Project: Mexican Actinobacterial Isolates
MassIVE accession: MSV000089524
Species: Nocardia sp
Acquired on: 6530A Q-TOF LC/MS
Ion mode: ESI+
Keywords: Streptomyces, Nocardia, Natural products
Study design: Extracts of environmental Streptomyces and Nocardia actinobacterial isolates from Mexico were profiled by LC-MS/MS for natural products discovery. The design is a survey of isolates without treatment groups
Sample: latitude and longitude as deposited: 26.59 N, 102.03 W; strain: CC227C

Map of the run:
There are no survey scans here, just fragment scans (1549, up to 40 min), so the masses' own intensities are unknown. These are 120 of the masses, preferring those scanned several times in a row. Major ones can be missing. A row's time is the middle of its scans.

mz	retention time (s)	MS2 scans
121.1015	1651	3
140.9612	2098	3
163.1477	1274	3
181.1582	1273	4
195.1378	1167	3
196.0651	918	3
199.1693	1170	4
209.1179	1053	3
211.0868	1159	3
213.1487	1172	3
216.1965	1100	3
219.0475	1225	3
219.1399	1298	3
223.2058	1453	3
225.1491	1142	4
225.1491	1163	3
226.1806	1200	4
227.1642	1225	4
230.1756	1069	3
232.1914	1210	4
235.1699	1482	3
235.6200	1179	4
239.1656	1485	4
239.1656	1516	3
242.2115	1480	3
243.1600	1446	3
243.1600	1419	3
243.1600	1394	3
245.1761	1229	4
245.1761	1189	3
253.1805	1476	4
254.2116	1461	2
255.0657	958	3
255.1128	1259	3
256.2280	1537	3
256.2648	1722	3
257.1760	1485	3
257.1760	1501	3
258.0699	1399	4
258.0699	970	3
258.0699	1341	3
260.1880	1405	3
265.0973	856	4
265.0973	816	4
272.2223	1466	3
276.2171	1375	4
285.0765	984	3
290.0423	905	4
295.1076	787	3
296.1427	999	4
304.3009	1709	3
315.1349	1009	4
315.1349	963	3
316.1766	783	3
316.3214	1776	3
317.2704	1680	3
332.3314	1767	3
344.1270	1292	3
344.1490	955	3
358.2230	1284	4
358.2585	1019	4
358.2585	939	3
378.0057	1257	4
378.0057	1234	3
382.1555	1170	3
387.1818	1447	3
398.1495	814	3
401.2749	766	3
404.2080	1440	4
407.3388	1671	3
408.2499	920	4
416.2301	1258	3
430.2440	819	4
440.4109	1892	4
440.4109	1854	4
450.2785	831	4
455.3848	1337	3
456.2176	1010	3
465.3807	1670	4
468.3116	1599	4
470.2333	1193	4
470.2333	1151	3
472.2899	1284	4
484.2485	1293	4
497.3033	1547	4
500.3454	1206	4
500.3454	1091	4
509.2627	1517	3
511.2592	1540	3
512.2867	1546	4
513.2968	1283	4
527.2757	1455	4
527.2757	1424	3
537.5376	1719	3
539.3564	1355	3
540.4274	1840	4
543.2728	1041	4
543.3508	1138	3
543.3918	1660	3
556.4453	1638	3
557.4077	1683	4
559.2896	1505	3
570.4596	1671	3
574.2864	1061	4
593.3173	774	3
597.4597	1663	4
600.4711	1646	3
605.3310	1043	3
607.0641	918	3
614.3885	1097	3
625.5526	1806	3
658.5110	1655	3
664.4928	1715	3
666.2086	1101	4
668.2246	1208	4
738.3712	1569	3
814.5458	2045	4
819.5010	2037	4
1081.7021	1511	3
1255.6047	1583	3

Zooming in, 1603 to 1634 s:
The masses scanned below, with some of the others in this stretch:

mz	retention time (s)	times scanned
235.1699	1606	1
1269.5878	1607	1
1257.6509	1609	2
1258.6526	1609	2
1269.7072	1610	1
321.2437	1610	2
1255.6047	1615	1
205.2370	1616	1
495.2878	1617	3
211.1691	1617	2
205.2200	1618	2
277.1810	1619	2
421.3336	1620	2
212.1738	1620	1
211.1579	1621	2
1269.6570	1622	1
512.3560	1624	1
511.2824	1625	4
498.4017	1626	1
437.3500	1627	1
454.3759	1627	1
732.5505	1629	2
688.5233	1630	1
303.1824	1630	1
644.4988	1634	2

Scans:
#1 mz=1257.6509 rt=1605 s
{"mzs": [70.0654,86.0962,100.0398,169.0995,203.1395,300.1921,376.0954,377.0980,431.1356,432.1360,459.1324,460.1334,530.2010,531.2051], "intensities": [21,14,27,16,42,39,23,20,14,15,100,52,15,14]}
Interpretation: Likely formula C62H88N12O16 ([M+H]+, ion C62H89N12O16+).
Candidates, with the chance of each:
  Cc1c2oc3c(C)ccc(C(=O)NC4C(=O)NC(C(C)C)C(=O)N5CCCC5C(=O)N(C)CC(=O)N(C)C(C(C)C)C(=O)OC4C)c3nc-2c(C(=O)NC2C(=O)NC(C(C)C)C(=O)N3CCCC3C(=O)N(C)CC(=O)N(C)C(C(C)C)C(=O)OC2C)cc1=O as [M+NH4]+, p=0.06
  Cc1c2oc3c(C)ccc(C(=O)NC4C(=O)NC(C(C)C)C(=O)N5CCCC5C(=O)N(C)CC(=O)N(C)C(C(C)C)C(O)OC4C)c3nc-2c(C(=O)NC2C(=O)NC(C(C)C)C(=O)N3CCCC3C(=O)N(C)CC(=O)N(C)C(C(C)C)C(=O)OC2C)c(N)c1=O as [M+H]+ (in silico), p=0.05
  other, p=0.89

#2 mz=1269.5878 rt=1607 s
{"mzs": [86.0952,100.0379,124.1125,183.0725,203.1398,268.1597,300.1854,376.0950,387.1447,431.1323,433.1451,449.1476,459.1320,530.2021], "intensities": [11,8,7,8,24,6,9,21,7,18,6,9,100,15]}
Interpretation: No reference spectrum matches. No confident formula. Fragments with one fitting formula: 124.1125 C8H14N+, 86.0952 C5H12N+.

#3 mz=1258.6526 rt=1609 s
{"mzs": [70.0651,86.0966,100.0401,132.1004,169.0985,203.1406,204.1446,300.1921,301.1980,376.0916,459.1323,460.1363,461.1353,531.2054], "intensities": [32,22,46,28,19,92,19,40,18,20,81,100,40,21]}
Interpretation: Tentatively CCC(C)C1NC(=O)C(NC(=O)c2ccc(C)c3oc4c(C)c(=O)c(N)c(C(=O)NC5C(=O)NC(C(C)CC)C(=O)N6CCCC6C(=O)N(C)CC(=O)N(C)C(C(C)C)C(=O)OC5C)c-4nc23)C(C)OC(=O)C(C(C)C)N(C)C(=O)CN(C)C(=O)CN(C)C1=O or a related isomer (C62H88N12O16, [M+H]+). What was isolated is the M+1 isotope of that ion.

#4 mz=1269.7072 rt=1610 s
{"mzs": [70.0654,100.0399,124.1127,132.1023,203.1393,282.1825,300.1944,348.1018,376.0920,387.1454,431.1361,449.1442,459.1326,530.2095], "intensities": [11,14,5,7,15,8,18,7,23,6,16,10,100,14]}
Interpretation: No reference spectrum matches. No confident formula. Fragments with one fitting formula: 124.1127 C8H14N+, 100.0399 C4H6NO2+, 70.0654 C4H8N+.

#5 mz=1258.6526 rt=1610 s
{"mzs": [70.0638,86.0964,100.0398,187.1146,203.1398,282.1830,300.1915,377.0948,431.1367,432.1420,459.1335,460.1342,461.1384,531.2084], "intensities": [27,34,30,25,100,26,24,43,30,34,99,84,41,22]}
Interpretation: Tentatively CCC(C)C1NC(=O)C(NC(=O)c2ccc(C)c3oc4c(C)c(=O)c(N)c(C(=O)NC5C(=O)NC(C(C)CC)C(=O)N6CCCC6C(=O)N(C)CC(=O)N(C)C(C(C)C)C(=O)OC5C)c-4nc23)C(C)OC(=O)C(C(C)C)N(C)C(=O)CN(C)C(=O)CN(C)C1=O or a related isomer (C62H88N12O16, [M+H]+). What was isolated is the M+1 isotope of that ion.

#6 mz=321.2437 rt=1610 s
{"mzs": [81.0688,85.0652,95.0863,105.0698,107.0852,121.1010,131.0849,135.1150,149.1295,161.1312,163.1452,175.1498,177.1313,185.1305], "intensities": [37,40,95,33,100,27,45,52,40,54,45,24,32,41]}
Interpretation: The ion is C20H33O3+.

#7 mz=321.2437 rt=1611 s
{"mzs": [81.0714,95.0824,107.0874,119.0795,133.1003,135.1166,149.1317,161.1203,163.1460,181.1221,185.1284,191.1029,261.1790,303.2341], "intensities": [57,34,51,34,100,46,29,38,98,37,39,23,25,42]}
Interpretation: Likely formula C20H32O3 ([M+H]+, ion C20H33O3+).

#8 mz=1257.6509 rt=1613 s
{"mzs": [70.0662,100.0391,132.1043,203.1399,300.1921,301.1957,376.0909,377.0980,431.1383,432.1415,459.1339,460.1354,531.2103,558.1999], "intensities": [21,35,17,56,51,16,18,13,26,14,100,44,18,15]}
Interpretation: Likely formula C62H88N12O16 ([M+H]+, ion C62H89N12O16+).
Candidates, with the chance of each:
  Cc1c2oc3c(C)ccc(C(=O)NC4C(=O)NC(C(C)C)C(=O)N5CCCC5C(=O)N(C)CC(=O)N(C)C(C(C)C)C(=O)OC4C)c3nc-2c(C(=O)NC2C(=O)NC(C(C)C)C(=O)N3CCCC3C(=O)N(C)CC(=O)N(C)C(C(C)C)C(=O)OC2C)cc1=O as [M+NH4]+, p=0.06
  Cc1c2oc3c(C)ccc(C(=O)NC4C(=O)NC(C(C)C)C(=O)N5CCCC5C(=O)N(C)CC(=O)N(C)C(C(C)C)C(O)OC4C)c3nc-2c(C(=O)NC2C(=O)NC(C(C)C)C(=O)N3CCCC3C(=O)N(C)CC(=O)N(C)C(C(C)C)C(=O)OC2C)c(N)c1=O as [M+H]+ (in silico), p=0.05
  other, p=0.89

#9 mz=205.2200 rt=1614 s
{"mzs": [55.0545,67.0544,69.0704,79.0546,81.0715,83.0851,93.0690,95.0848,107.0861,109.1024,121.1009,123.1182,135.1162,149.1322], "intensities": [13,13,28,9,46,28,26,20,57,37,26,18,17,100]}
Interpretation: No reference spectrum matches. No confident formula.

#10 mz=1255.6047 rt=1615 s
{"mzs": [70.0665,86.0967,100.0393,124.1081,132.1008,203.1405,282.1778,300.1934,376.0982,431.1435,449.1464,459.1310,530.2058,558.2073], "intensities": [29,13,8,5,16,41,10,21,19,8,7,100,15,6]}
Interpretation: Tentative composition C61H83N12O17+. Likely class: Peptidomimetics.
Candidates for C61H82N12O17 [M+H]+, with the chance of each:
  C-Demethylactinomycin, Cc1c2oc3cccc(C(=O)NC4C(=O)NC(C(C)C)C(=O)N5CCCC5C(=O)N(C)CC(=O)N(C)C(C(C)C)C(=O)OC4C)c3nc-2c(C(=O)NC2C(=O)NC(C(C)C)C(=O)N3C(=O)CCC3C(=O)N(C)CC(=O)N(C)C(C(C)C)C(=O)OC2C)c(N)c1=O, p=0.20
  Actinomycin Y9, Cc1c2oc3c(C)ccc(C(=O)NC4C(=O)NC(C(C)C)C(=O)N5C(C)CCC5C(=O)N(C)CC(=O)N(C)C(C(C)C)C(=O)OC4C)c3nc-2c(C(=O)NC2C(=O)NC(C(C)C)C(=O)N3CC(=O)CC3C(=O)N(C)CC(=O)N(C)C(C)C(=O)OC2C)c(N)c1=O, p=0.05
  other, p=0.75

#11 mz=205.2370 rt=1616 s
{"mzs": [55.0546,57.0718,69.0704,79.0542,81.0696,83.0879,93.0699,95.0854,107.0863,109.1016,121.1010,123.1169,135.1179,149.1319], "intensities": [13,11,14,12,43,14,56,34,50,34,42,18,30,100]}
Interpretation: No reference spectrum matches. No confident formula.

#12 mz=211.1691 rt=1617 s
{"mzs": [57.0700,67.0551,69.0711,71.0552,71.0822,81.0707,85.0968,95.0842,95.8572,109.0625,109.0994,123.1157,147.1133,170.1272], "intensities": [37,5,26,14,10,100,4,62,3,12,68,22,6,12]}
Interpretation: The ion is C13H23O2+.

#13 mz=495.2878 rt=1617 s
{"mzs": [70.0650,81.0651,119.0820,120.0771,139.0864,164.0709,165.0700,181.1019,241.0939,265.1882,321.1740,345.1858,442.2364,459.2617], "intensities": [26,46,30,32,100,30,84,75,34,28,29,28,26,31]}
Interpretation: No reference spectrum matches. Tentative formulas, best first: C26H43N2O5S+, score 0.09. Precursor loses 2 H2O to 459.2617. Fragments with one fitting formula: 70.0650 C4H8N+.

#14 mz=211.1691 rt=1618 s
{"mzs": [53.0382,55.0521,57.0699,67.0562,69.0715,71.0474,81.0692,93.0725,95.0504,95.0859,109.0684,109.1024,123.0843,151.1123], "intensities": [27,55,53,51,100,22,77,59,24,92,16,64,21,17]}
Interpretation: Likely formula C13H22O2 ([M+H]+, ion C13H23O2+).
Candidates for C13H22O2 [M+H]+, with the chance of each:
  Terpinyl propionate, CCC(=O)OC(C)(C)C1CC=C(C)CC1, p=0.21
  Bornyl propanoate, CCC(=O)OC1CC2CCC1(C)C2(C)C, p=0.11
  1,5-Dimethyl-1-vinylhex-4-enyl propionate, C=CC(C)(CCC=C(C)C)OC(=O)CC, p=0.05
  other, p=0.63

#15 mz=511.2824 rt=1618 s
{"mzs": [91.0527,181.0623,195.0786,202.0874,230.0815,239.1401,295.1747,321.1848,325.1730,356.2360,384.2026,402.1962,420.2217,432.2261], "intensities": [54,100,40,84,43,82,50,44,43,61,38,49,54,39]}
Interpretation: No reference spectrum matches. No confident formula. Precursor loses C3H9NO2 to 420.2217.

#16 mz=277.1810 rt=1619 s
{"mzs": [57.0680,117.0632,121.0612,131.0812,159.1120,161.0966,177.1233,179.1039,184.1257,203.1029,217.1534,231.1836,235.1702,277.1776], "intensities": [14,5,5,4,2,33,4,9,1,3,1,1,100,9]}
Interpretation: Likely formula C17H24O3 ([M+H]+, ion C17H25O3+).
Candidates for C17H24O3 [M+H]+, with the chance of each:
  (2,6-ditert-butyl-4-formylphenyl) acetate, CC(=O)Oc1c(C(C)(C)C)cc(C=O)cc1C(C)(C)C, p=0.06
  (2,4-ditert-butyl-6-formylphenyl) acetate, CC(=O)Oc1c(C=O)cc(C(C)(C)C)cc1C(C)(C)C, p=0.04
  (3,6-ditert-butyl-2-formylphenyl) acetate, CC(=O)Oc1c(C(C)(C)C)ccc(C(C)(C)C)c1C=O, p=0.04
  other, p=0.86

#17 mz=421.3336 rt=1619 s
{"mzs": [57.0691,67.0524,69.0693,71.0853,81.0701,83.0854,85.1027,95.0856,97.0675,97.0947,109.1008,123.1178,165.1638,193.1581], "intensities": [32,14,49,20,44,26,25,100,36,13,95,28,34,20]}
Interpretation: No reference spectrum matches. Tentative formulas, best first: C26H45O4+, score 0.64. Fragments with one fitting formula: 123.1178 C9H15+, 85.1027 C6H13+, 83.0854 C6H11+, 69.0693 C5H9+, 57.0691 C4H9+.

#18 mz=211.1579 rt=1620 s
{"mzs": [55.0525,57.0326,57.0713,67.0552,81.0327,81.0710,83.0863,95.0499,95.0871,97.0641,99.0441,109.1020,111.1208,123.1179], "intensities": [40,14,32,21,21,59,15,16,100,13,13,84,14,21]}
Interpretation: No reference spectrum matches. No confident formula.

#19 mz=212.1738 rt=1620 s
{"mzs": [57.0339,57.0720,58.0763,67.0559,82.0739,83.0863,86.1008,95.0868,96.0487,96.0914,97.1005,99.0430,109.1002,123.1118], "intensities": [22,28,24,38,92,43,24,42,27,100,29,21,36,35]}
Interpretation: Tentative composition C13H23O2+. What was isolated is the M+1 isotope of that ion.

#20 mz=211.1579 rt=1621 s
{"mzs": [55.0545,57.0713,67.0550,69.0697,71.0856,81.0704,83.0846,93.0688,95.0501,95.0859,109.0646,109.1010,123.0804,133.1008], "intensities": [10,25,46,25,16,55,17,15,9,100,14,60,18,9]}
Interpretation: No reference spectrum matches. No confident formula.

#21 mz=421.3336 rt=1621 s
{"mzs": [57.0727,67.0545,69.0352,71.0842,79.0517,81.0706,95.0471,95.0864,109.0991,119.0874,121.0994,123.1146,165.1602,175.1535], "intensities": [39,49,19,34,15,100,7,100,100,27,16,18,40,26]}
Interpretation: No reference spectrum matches. No confident formula. Fragments with one fitting formula: 95.0864 C7H11+, 81.0706 C6H9+, 71.0842 C5H11+, 69.0352 C4H5O+.

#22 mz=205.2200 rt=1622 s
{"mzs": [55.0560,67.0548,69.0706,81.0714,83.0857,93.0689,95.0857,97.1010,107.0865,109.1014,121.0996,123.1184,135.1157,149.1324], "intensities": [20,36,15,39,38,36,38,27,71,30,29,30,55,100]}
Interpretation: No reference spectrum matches. No confident formula.

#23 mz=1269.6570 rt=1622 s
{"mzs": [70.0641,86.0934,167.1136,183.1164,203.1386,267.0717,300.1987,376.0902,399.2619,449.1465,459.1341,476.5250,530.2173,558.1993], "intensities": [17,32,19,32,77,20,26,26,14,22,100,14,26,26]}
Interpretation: Tentative composition C63H89N12O16+.
Candidates for C63H88N12O16 [M+H]+, with the chance of each:
  Cactinomycin, CCC(C)C1NC(=O)C(NC(=O)c2c3nc4c(C(=O)NC5C(=O)NC(C(C)C)C(=O)N6CCCC6C(=O)N(C)CC(=O)N(C)C(C(C)C)C(=O)OC5C)ccc(C)c4oc-3c(C)c(=O)c2N)C(C)OC(=O)C(C(C)C)N(C)C(=O)CN(C)C(=O)C2CCCN2C1=O, p=0.37
  Actinomycin Au7b, Cc1c2oc3c(C)ccc(C(=O)NC4C(O)=NC(C(C)C)C(=O)N5CCCC5C(=O)N(C)CC(=O)N(C)C(C(C)C)C(=O)OC4C)c3nc-2c(C(=O)NC2C(O)=NC(CC(C)C)C(=O)N3CCCC3C(=O)N(C)CC(=O)N(C)C(C(C)C)C(=O)OC2C)c(N)c1=O, p=0.04
  Actinomycin Pip 1a, Cc1c2oc3c(C)ccc(C(=O)NC4C(O)=NC(C(C)C)C(=O)N5CCCC5C(=O)N(C)CC(=O)N(C)C(C(C)C)C(=O)OC4C)c3nc-2c(C(=O)NC2C(O)=NC(C(C)C)C(=O)N3CCCCC3C(=O)N(C)CC(=O)N(C)C(C(C)C)C(=O)OC2C)c(N)c1=O, p=0.03
  other, p=0.56

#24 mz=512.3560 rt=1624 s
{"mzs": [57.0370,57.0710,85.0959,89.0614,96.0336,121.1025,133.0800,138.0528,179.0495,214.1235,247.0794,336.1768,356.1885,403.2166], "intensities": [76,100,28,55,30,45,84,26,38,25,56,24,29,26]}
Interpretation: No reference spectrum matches. No confident formula. Fragments with one fitting formula: 121.1025 C9H13+, 89.0614 C4H9O2+, 57.0710 C4H9+.

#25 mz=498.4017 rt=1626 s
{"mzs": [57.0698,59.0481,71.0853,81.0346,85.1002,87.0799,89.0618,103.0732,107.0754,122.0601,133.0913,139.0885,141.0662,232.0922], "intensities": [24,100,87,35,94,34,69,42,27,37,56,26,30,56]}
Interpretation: Tentative composition C25H56NO8+. This scan alone may not settle the call.

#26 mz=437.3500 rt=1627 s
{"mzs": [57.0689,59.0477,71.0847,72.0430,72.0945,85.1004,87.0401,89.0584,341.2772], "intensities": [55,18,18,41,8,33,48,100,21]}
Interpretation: Tentative composition C23H49O7+. This ion alone may not settle the call.

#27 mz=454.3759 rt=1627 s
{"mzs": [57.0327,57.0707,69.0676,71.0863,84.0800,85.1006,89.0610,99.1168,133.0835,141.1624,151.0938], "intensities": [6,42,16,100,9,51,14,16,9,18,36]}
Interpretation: Likely formula C23H48O7 ([M+NH4]+, ion C23H52NO7+). Likely class: Organooxygen compounds.
Candidates for C23H48O7 [M+NH4]+, with the chance of each:
  CCCCCCCCCCOCC(C)OCCOCCOCCOCCOCCO (in silico), p=0.17
  other, p=0.83

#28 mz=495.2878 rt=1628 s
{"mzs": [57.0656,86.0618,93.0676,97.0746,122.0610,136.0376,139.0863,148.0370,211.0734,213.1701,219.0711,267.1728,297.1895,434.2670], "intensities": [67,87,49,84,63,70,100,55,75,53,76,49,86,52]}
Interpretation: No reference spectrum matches. No confident formula.

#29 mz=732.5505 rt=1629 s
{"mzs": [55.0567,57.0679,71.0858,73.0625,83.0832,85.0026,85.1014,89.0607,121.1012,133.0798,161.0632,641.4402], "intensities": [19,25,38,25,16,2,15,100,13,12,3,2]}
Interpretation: Tentatively CCCCCCCCCCCCOCCOCCOCCOCCOCCOCCOCCOCCOCCOCCOCCOCCO or a related isomer (C36H74O13, [M+NH4]+).
Candidates for C36H74O13 [M+NH4]+, with the chance of each:
  CCCCCCCCCCCCOCCOCCOCCOCCOCCOCCOCCOCCOCCOCCOCCOCCO, p=0.32
  other, p=0.68

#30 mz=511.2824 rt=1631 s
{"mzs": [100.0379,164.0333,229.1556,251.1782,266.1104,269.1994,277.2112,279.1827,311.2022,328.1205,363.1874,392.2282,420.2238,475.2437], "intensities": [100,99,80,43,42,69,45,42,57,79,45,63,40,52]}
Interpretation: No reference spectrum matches. No confident formula.

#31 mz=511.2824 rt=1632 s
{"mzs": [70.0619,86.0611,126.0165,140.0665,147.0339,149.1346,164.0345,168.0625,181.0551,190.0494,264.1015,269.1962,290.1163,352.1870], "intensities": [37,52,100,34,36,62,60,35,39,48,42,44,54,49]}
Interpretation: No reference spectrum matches. No confident formula. Fragments with one fitting formula: 86.0611 C4H8NO+.

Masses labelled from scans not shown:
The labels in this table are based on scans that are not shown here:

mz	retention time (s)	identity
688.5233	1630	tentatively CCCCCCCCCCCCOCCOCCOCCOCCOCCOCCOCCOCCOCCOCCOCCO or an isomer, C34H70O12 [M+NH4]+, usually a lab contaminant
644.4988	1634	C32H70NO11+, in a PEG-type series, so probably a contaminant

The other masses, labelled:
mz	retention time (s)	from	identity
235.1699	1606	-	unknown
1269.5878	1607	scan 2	unknown
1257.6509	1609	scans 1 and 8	probably C62H88N12O16 [M+H]+
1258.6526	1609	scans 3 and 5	perhaps an isotope peak of C62H89N12O16+
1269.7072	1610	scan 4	unknown
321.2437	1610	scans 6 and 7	probably C20H32O3 [M+H]+
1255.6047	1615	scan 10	tentatively C61H83N12O17+
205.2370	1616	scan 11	unknown
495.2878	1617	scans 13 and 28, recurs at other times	unknown (perhaps background, or a peak's tail)
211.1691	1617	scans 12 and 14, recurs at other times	probably C13H22O2 [M+H]+ (perhaps background, or a peak's tail)
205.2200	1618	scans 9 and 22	unknown
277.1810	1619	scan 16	probably C17H24O3 [M+H]+
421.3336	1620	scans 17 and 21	unknown
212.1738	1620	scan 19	perhaps an isotope peak of C13H23O2+
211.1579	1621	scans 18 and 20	unknown
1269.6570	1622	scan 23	tentatively C63H89N12O16+
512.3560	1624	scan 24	unknown
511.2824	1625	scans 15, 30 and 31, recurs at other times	unknown (perhaps background, or a peak's tail)
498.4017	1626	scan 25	tentatively C25H56NO8+
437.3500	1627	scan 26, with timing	probably [M+H]+ of the molecule that gives 454.3759 (C23H48O7)
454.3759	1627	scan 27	probably C23H48O7 [M+NH4]+
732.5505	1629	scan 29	tentatively CCCCCCCCCCCCOCCOCCOCCOCCOCCOCCOCCOCCOCCOCCOCCOCCO or an isomer, C36H74O13 [M+NH4]+, usually a lab contaminant
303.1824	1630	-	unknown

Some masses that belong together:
- At 1627 s, 2 masses probably come from one molecule, C23H48O7: 454.3759 [M+NH4]+ and 437.3500 [M+H]+.